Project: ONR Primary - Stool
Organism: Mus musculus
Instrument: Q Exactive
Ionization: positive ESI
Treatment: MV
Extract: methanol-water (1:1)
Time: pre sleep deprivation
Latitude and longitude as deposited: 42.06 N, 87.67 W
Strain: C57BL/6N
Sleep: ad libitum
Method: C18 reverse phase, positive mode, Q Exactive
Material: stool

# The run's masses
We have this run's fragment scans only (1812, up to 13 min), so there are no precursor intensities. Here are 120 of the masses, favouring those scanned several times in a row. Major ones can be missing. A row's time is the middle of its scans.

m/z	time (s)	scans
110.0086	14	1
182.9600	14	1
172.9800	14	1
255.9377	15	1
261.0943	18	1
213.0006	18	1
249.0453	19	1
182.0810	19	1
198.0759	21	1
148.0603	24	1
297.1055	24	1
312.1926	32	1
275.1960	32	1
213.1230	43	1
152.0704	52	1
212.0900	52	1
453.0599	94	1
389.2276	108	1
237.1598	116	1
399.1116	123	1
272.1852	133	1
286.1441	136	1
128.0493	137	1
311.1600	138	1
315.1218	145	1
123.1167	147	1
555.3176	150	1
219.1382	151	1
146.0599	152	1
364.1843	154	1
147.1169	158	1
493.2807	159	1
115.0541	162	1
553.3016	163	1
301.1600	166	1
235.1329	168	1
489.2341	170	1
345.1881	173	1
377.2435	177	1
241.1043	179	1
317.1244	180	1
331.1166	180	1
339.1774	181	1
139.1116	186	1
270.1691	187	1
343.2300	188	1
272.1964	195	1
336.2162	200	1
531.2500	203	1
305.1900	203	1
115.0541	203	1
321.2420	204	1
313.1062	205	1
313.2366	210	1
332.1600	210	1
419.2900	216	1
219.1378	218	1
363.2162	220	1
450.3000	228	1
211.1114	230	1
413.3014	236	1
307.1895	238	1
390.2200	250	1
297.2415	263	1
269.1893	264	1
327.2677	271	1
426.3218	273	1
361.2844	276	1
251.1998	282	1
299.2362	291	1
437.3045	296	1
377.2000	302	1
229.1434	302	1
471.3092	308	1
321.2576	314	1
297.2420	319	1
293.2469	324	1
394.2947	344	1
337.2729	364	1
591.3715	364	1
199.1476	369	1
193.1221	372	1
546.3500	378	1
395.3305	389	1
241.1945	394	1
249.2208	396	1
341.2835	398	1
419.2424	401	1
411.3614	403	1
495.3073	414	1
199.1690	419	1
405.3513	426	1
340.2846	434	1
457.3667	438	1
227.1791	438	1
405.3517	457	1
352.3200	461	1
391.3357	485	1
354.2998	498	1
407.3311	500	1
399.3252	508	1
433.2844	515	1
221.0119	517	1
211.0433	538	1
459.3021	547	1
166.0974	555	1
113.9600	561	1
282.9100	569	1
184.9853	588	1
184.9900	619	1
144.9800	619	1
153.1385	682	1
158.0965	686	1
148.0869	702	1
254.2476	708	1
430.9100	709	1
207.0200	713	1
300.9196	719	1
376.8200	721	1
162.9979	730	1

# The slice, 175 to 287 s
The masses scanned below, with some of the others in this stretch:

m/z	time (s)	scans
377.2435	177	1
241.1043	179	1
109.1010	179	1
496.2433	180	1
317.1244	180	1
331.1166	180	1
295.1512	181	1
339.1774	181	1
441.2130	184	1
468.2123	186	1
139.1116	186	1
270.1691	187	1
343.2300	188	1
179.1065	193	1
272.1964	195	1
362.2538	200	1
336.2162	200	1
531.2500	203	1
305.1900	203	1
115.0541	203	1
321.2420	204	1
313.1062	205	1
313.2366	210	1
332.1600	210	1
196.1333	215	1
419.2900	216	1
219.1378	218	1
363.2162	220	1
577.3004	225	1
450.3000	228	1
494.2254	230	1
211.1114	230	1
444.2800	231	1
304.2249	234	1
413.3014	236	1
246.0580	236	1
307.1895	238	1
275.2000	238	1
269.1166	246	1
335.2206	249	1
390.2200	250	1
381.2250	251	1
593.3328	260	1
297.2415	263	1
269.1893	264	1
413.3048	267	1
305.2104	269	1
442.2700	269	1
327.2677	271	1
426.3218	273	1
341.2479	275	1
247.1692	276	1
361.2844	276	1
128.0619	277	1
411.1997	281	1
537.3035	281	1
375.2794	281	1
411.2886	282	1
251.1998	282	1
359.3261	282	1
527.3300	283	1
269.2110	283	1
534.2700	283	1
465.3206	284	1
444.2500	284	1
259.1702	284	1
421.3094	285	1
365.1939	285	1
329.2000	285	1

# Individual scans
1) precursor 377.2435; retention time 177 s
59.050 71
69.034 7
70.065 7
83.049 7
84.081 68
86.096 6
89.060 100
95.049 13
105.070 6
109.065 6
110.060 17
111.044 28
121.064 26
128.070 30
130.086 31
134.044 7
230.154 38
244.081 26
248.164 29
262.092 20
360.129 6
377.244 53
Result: Fragments with one fitting formula: 130.086 C6H12NO2+, 128.070 C6H10NO2+, 111.044 C6H7O2+, 110.060 C6H8NO+, 109.065 C7H9O+, 105.070 C8H9+, 89.060 C4H9O2+, 86.096 C5H12N+, 84.081 C5H10N+, 83.049 C5H7O+, 70.065 C4H8N+, 69.034 C4H5O+, 59.050 C3H7O+. Tentative formulas, best first: C21H33N2O4+ 0.32. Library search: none.

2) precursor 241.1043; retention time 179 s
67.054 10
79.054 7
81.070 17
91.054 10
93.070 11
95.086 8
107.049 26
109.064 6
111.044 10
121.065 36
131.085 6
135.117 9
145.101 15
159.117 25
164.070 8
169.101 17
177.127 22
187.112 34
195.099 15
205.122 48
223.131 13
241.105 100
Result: Best ion formula, uncertain: C10H18NaO5+. This ion alone may not settle the call.

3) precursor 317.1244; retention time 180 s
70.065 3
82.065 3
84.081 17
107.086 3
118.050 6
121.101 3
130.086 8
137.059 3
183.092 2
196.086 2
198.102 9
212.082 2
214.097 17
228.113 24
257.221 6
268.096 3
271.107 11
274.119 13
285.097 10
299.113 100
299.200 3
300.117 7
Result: C15H17N4O4+; most likely C15H16N4O4 as [M+H]+. No structure assigned. Estimated probability 0.83. Likely class: Pteridines and derivatives.
Peak formulas, by exact mass: 299.113: C15H15N4O3+; 285.097: C14H13N4O3+; 274.119: C14H16N3O3+; 228.113: C13H14N3O+; 214.097: C12H12N3O+; 198.102: C12H12N3+; 130.086: C6H12NO2+; 118.050: C4H8NO3+; 84.081: C5H10N+

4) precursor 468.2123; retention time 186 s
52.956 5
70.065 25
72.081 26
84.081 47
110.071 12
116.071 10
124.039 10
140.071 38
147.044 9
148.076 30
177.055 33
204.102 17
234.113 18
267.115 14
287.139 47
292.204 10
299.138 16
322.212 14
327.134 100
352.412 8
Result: Fragments with one fitting formula: 140.071 C7H10NO2+, 124.039 C6H6NO2+, 110.071 C5H8N3+, 84.081 C5H10N+, 70.065 C4H8N+. No confident formula. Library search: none.

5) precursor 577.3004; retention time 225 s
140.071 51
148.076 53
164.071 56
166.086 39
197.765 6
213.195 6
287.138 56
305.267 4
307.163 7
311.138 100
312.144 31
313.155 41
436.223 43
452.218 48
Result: Best ion formula, uncertain: C32H41N4O6+. Estimated probability 0.58.
Peak formulas, by exact mass: 452.218: C25H30N3O5+; 436.223: C25H30N3O4+; 313.155: C18H21N2O3+; 311.138: C18H19N2O3+; 287.138: C16H19N2O3+; 166.086: C9H12NO2+; 164.071: C9H10NO2+; 148.076: C9H10NO+; 140.071: C7H10NO2+

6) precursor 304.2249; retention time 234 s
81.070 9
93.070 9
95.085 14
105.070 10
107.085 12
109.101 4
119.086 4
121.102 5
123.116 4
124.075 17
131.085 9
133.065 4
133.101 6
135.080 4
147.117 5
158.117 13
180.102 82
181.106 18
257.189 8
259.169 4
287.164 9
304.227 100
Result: Best ion formula, uncertain: C19H30NO2+. Estimated probability 0.79.
Peak formulas, by exact mass: 304.227: precursor; 259.169: C17H23O2+; 180.102: C10H14NO2+; 158.117: C8H16NO2+; 147.117: C11H15+; 135.080: C9H11O+; 133.101: C10H13+; 133.065: C9H9O+; 131.085: C10H11+; 124.075: C7H10NO+; 123.116: C9H15+; 121.102: C9H13+; 119.086: C9H11+; 109.101: C8H13+; 107.085: C8H11+; 105.070: C8H9+; 95.085: C7H11+; 93.070: C7H9+; 81.070: C6H9+

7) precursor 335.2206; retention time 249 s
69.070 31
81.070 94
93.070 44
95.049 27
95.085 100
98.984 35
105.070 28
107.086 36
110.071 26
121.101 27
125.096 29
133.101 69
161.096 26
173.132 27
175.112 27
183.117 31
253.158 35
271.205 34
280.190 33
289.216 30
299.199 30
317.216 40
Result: Neutral losses: 2 H2O to 299.199, CH2O2 to 289.216, CH2O2 + H2O to 271.205. Tentative formulas, best first: C20H31O4+ 0.81. If C20H31O4+: fragment formulas: 289.216 C19H29O2+, 271.205 C19H27O+, 253.158 C18H21O+, 183.117 C14H15+, 175.112 C12H15O+, 173.132 C13H17+, 161.096 C11H13O+, 133.101 C10H13+, 125.096 C8H13O+, 121.101 C9H13+, 107.086 C8H11+, 105.070 C8H9+, 95.085 C7H11+, 95.049 C6H7O+, 93.070 C7H9+, 81.070 C6H9+, 69.070 C5H9+. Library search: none. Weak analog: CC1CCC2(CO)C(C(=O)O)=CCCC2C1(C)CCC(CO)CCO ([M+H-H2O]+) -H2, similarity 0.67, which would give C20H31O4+.

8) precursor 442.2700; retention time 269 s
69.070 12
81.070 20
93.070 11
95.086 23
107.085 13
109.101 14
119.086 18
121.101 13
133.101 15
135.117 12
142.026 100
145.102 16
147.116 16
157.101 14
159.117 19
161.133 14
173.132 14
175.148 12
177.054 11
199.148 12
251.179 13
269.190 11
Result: Fragments with one fitting formula: 173.132 C13H17+, 161.133 C12H17+, 159.117 C12H15+, 157.101 C12H13+, 147.116 C11H15+, 145.102 C11H13+, 135.117 C10H15+, 133.101 C10H13+, 121.101 C9H13+, 119.086 C9H11+, 109.101 C8H13+, 107.085 C8H11+, 95.086 C7H11+, 93.070 C7H9+, 81.070 C6H9+, 69.070 C5H9+. Tentative formulas, best first: C25H36N3O4+ 0.30; C23H41NO5P+ 0.16. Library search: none. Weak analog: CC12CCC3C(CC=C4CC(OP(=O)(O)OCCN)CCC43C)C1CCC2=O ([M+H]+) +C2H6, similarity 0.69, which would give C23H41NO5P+.

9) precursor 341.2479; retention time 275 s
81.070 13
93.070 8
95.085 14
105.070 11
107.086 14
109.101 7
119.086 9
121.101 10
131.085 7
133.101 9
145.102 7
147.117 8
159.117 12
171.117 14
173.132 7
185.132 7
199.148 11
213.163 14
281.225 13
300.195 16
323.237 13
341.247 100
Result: C23H33O2+; most likely C23H36O4 as [M+H-2H2O]+. No structure assigned. Estimated probability 0.84. Likely class: Steroids and steroid derivatives.
Ranked candidates for C23H36O4 [M+H-2H2O]+: CC(CC(=O)O)C1CCC2C3C=CC4CC(O)CCC4(C)C3CC(O)C12C, p=0.08; CC(CC(=O)O)C1C=CC2C3C(O)CC4CC(O)CCC4(C)C3CCC12C (in silico), p=0.03; not listed, p=0.89
Peak formulas, by exact mass: 341.247: precursor; 323.237: C23H31O+; 281.225: C21H29+; 213.163: C16H21+; 199.148: C15H19+; 185.132: C14H17+; 173.132: C13H17+; 171.117: C13H15+; 159.117: C12H15+; 147.117: C11H15+; 145.102: C11H13+; 133.101: C10H13+; 131.085: C10H11+; 121.101: C9H13+; 119.086: C9H11+; 109.101: C8H13+; 107.086: C8H11+; 105.070: C8H9+; 95.085: C7H11+; 93.070: C7H9+; 81.070: C6H9+

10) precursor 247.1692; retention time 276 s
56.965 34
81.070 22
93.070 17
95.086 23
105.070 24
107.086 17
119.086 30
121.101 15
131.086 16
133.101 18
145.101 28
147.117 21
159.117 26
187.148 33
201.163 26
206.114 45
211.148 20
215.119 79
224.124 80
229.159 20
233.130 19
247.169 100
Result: The ion is C16H23O2+. Estimated probability 0.98.
Peak formulas, by exact mass: 247.169: precursor; 229.159: C16H21O+; 211.148: C16H19+; 201.163: C15H21+; 187.148: C14H19+; 159.117: C12H15+; 147.117: C11H15+; 145.101: C11H13+; 133.101: C10H13+; 131.086: C10H11+; 121.101: C9H13+; 119.086: C9H11+; 107.086: C8H11+; 105.070: C8H9+; 95.086: C7H11+; 93.070: C7H9+; 81.070: C6H9+

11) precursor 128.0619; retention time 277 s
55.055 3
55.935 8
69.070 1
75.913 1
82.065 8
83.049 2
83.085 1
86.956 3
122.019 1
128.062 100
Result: Reads as inorganic or metal-containing ion. This scan alone may not settle the call. Estimated probability 0.78.

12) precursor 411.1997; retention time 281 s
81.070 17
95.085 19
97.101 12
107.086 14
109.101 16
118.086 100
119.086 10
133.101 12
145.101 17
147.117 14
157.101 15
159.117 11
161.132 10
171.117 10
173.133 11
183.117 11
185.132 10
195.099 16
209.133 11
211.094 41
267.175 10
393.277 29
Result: Best ion formula, uncertain: C19H32NaO8+. This scan alone may not settle the call. Estimated probability 0.58.
Ranked candidates for C19H32O8 [M+Na]+: 5a,6a-Epoxy-7E-megastigmene-3a,9e-diol 3-glucoside, CC(O)C=CC12OC1(C)CC(OC1OC(CO)C(O)C(O)C1O)CC2(C)C, p=0.11; not listed, p=0.89
Peak formulas, by exact mass: 211.094: C9H16NaO4+; 209.133: C16H17+; 195.099: C9H16NaO3+; 185.132: C14H17+; 183.117: C14H15+; 173.133: C13H17+; 171.117: C13H15+; 161.132: C12H17+; 159.117: C12H15+; 157.101: C12H13+; 147.117: C11H15+; 145.101: C11H13+; 133.101: C10H13+; 119.086: C9H11+; 109.101: C8H13+; 107.086: C8H11+; 97.101: C7H13+; 95.085: C7H11+; 81.070: C6H9+

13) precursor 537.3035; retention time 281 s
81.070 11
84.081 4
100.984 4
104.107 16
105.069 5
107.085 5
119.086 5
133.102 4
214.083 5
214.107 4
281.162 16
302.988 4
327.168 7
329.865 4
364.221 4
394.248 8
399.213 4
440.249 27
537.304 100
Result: Best ion formula, uncertain: C28H42N4NaO5+. Estimated probability 0.69.
Peak formulas, by exact mass: 537.304: precursor; 399.213: C22H32NaO5+; 394.248: C24H32N3O2+; 364.221: C17H31N3NaO4+; 327.168: C17H24N2NaO3+; 281.162: C16H22N2NaO+; 214.107: C10H16NO4+; 214.083: C11H13NNaO2+; 133.102: C10H13+; 119.086: C9H11+; 107.085: C8H11+; 105.069: C8H9+; 104.107: C5H14NO+; 84.081: C5H10N+; 81.070: C6H9+

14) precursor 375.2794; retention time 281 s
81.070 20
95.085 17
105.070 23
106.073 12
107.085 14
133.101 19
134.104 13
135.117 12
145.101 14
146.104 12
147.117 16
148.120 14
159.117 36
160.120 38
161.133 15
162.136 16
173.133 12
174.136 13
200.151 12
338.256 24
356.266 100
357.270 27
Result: Fragments with one fitting formula: 173.133 C13H17+, 159.117 C12H15+, 147.117 C11H15+, 145.101 C11H13+, 135.117 C10H15+, 133.101 C10H13+, 107.085 C8H11+, 105.070 C8H9+, 95.085 C7H11+, 81.070 C6H9+. No confident formula. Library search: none.

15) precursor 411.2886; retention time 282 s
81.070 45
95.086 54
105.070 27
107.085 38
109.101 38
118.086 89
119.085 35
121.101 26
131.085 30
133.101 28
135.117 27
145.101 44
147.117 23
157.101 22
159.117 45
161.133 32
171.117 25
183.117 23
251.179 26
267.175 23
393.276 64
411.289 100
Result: The ion is C27H39O3+. This scan alone may not settle the call. Estimated probability 0.98.
Ranked candidates: CC(=O)OC1CC2C3(C)CCCC(C)(C)C3CCC2(C)C2CC=C(C=O)C(C=O)C12C as [M+H-H2O]+, p=0.06; CC(C=CC(O)C(C)(C)C(=O)O)C1CCC2C(=CC=C3CC(O)CC(O)C3)CCCC21C as [M+H-2H2O]+, p=0.03; CC(=O)OC1CCC2(C)C3CCC4(C)C(CC5CCCCC54C(C)=O)C3CC3OC32C1 as [M+H-H2O]+, p=0.03; not listed, p=0.88
Peak formulas, by exact mass: 411.289: precursor; 251.179: C19H23+; 183.117: C14H15+; 171.117: C13H15+; 161.133: C12H17+; 159.117: C12H15+; 157.101: C12H13+; 147.117: C11H15+; 145.101: C11H13+; 135.117: C10H15+; 133.101: C10H13+; 131.085: C10H11+; 121.101: C9H13+; 119.085: C9H11+; 109.101: C8H13+; 107.085: C8H11+; 105.070: C8H9+; 95.086: C7H11+; 81.070: C6H9+

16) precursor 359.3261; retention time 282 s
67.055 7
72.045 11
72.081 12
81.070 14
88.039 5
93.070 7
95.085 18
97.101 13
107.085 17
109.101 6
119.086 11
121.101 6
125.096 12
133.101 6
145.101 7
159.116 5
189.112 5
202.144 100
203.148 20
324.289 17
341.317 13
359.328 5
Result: C20H43N2O3+; most likely C20H42N2O3 as [M+H]+. No structure assigned. This scan alone may not settle the call. Estimated probability 0.91.
Ranked candidates for C20H42N2O3 [M+H]+: NCCCCNC(=O)CCCCCCCCC(O)CCCCCCO (in silico), p=0.08; NCCCCNC(=O)CCCCCCCC(O)CCCCCCCO (in silico), p=0.07; not listed, p=0.85
Peak formulas, by exact mass: 359.328: precursor; 341.317: C20H41N2O2+; 324.289: C20H38NO2+; 202.144: C10H20NO3+; 159.116: C12H15+; 145.101: C11H13+; 133.101: C10H13+; 125.096: C8H13O+; 121.101: C9H13+; 119.086: C9H11+; 109.101: C8H13+; 107.085: C8H11+; 97.101: C7H13+; 95.085: C7H11+; 93.070: C7H9+; 88.039: C3H6NO2+; 81.070: C6H9+; 72.081: C4H10N+; 72.045: C3H6NO+; 67.055: C5H7+

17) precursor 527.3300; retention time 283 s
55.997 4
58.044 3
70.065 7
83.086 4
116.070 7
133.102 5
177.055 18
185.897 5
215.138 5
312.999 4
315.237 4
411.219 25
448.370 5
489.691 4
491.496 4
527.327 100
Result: Fragments with one fitting formula: 116.070 C5H10NO2+, 83.086 C6H11+, 70.065 C4H8N+. No confident formula. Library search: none.

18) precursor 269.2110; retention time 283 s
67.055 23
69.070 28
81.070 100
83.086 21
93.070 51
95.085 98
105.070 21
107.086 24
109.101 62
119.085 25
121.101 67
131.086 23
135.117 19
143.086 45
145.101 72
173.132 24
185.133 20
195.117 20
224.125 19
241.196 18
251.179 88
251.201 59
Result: Best ion formula, uncertain: C16H29O3+. Estimated probability 0.87.
Peak formulas, by exact mass: 251.201: C16H27O2+; 185.133: C14H17+; 173.132: C13H17+; 145.101: C11H13+; 143.086: C11H11+; 135.117: C10H15+; 131.086: C10H11+; 121.101: C9H13+; 119.085: C9H11+; 109.101: C8H13+; 107.086: C8H11+; 105.070: C8H9+; 95.085: C7H11+; 93.070: C7H9+; 83.086: C6H11+; 81.070: C6H9+; 69.070: C5H9+; 67.055: C5H7+

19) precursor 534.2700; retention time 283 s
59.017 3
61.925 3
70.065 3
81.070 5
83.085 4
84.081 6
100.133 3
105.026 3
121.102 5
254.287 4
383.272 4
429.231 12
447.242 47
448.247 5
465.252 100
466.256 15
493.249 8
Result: Fragments with one fitting formula: 121.102 C9H13+, 84.081 C5H10N+. No confident formula. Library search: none.

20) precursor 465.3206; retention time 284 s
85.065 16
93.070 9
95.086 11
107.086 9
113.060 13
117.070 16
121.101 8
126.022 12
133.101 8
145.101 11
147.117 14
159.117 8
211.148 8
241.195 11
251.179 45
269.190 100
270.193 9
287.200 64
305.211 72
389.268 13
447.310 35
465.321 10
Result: C27H45O6+; most likely C27H44O6 as [M+H]+. No structure assigned. Estimated probability 0.94. Likely class: Steroids and steroid derivatives.
Peak formulas, by exact mass: 465.321: precursor; 447.310: C27H43O5+; 389.268: C24H37O4+; 305.211: C19H29O3+; 287.200: C19H27O2+; 251.179: C19H23+; 241.195: C18H25+; 211.148: C16H19+; 159.117: C12H15+; 147.117: C11H15+; 145.101: C11H13+; 133.101: C10H13+; 121.101: C9H13+; 117.070: C9H9+; 113.060: C6H9O2+; 107.086: C8H11+; 95.086: C7H11+; 93.070: C7H9+; 85.065: C5H9O+

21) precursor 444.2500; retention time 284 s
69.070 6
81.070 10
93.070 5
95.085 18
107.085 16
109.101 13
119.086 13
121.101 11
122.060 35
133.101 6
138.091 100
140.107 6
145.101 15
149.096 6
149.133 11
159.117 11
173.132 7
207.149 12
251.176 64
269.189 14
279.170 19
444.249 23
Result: Fragments with one fitting formula: 173.132 C13H17+, 159.117 C12H15+, 149.133 C11H17+, 149.096 C10H13O+, 145.101 C11H13+, 140.107 C8H14NO+, 138.091 C8H12NO+, 133.101 C10H13+, 122.060 C7H8NO+, 121.101 C9H13+, 119.086 C9H11+, 109.101 C8H13+, 107.085 C8H11+, 95.085 C7H11+, 93.070 C7H9+, 81.070 C6H9+, 69.070 C5H9+. Tentative formulas, best first: C24H34N3O5+ 0.09. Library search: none.

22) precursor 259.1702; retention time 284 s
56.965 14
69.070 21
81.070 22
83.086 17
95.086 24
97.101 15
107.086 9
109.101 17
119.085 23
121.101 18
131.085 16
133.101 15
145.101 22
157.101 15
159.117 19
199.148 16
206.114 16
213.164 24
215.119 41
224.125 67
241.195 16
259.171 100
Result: Neutral losses: CH2O2 to 213.164. Fragments with one fitting formula: 159.117 C12H15+, 157.101 C12H13+, 145.101 C11H13+, 133.101 C10H13+, 131.085 C10H11+, 121.101 C9H13+, 119.085 C9H11+, 109.101 C8H13+, 107.086 C8H11+, 97.101 C7H13+, 95.086 C7H11+, 83.086 C6H11+, 81.070 C6H9+, 69.070 C5H9+. No confident formula. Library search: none.

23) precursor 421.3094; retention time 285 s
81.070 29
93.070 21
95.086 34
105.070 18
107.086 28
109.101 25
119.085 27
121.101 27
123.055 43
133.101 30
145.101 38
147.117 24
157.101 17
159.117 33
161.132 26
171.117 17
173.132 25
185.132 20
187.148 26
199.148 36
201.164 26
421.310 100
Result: The ion is C29H41O2+. Estimated probability 1.00.
Peak formulas, by exact mass: 421.310: precursor; 201.164: C15H21+; 199.148: C15H19+; 187.148: C14H19+; 185.132: C14H17+; 173.132: C13H17+; 171.117: C13H15+; 161.132: C12H17+; 159.117: C12H15+; 157.101: C12H13+; 147.117: C11H15+; 145.101: C11H13+; 133.101: C10H13+; 121.101: C9H13+; 119.085: C9H11+; 109.101: C8H13+; 107.086: C8H11+; 105.070: C8H9+; 95.086: C7H11+; 93.070: C7H9+; 81.070: C6H9+

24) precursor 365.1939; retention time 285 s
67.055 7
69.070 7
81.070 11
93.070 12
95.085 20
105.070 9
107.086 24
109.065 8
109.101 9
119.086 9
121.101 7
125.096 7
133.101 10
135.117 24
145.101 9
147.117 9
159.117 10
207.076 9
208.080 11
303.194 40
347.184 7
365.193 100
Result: Neutral losses: H2O to 347.184. Fragments with one fitting formula: 159.117 C12H15+, 147.117 C11H15+, 145.101 C11H13+, 135.117 C10H15+, 133.101 C10H13+, 125.096 C8H13O+, 121.101 C9H13+, 119.086 C9H11+, 109.101 C8H13+, 109.065 C7H9O+, 107.086 C8H11+, 105.070 C8H9+, 95.085 C7H11+, 93.070 C7H9+, 81.070 C6H9+, 69.070 C5H9+, 67.055 C5H7+. No confident formula. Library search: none.

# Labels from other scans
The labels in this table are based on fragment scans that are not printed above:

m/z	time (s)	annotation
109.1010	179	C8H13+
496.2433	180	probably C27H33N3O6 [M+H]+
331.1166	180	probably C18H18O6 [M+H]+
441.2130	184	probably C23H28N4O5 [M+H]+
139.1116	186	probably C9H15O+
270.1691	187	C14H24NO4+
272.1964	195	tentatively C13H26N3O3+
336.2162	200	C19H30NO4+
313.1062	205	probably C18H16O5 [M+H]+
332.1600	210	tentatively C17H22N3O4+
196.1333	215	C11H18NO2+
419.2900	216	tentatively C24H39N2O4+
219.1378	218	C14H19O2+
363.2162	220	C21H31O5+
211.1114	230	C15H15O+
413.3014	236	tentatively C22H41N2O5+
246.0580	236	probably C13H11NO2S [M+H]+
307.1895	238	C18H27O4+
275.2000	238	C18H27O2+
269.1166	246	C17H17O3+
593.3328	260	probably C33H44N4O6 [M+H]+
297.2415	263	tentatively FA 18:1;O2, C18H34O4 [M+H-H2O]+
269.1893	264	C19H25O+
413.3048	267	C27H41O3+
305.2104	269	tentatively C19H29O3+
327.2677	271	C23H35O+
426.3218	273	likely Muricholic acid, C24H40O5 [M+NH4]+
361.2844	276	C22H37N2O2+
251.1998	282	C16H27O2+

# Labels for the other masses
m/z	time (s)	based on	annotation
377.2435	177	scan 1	not assigned
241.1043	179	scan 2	tentatively C10H18NaO5+
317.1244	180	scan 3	probably C15H16N4O4 [M+H]+
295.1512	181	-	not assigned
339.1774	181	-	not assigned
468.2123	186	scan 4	not assigned
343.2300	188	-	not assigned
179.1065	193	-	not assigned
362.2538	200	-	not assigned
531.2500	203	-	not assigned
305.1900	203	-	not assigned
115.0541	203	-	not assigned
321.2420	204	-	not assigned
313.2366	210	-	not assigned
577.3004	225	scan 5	tentatively C32H41N4O6+
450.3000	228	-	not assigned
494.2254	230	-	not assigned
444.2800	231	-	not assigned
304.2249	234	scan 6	tentatively C19H30NO2+
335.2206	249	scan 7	not assigned
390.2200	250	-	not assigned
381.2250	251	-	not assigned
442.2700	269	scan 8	not assigned
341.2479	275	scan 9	probably C23H36O4 [M+H-2H2O]+
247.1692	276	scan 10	C16H23O2+
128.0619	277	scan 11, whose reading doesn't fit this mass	not assigned
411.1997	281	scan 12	tentatively C19H32NaO8+
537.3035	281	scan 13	tentatively C28H42N4NaO5+
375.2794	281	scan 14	not assigned
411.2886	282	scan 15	probably C27H39O3+
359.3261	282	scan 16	probably C20H42N2O3 [M+H]+
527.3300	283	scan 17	not assigned
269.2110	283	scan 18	tentatively C16H29O3+
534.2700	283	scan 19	not assigned
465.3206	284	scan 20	probably C27H44O6 [M+H]+
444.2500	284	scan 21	not assigned
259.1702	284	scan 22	not assigned
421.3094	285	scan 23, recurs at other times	C29H41O2+ (perhaps background, or a peak's tail)
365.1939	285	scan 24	not assigned
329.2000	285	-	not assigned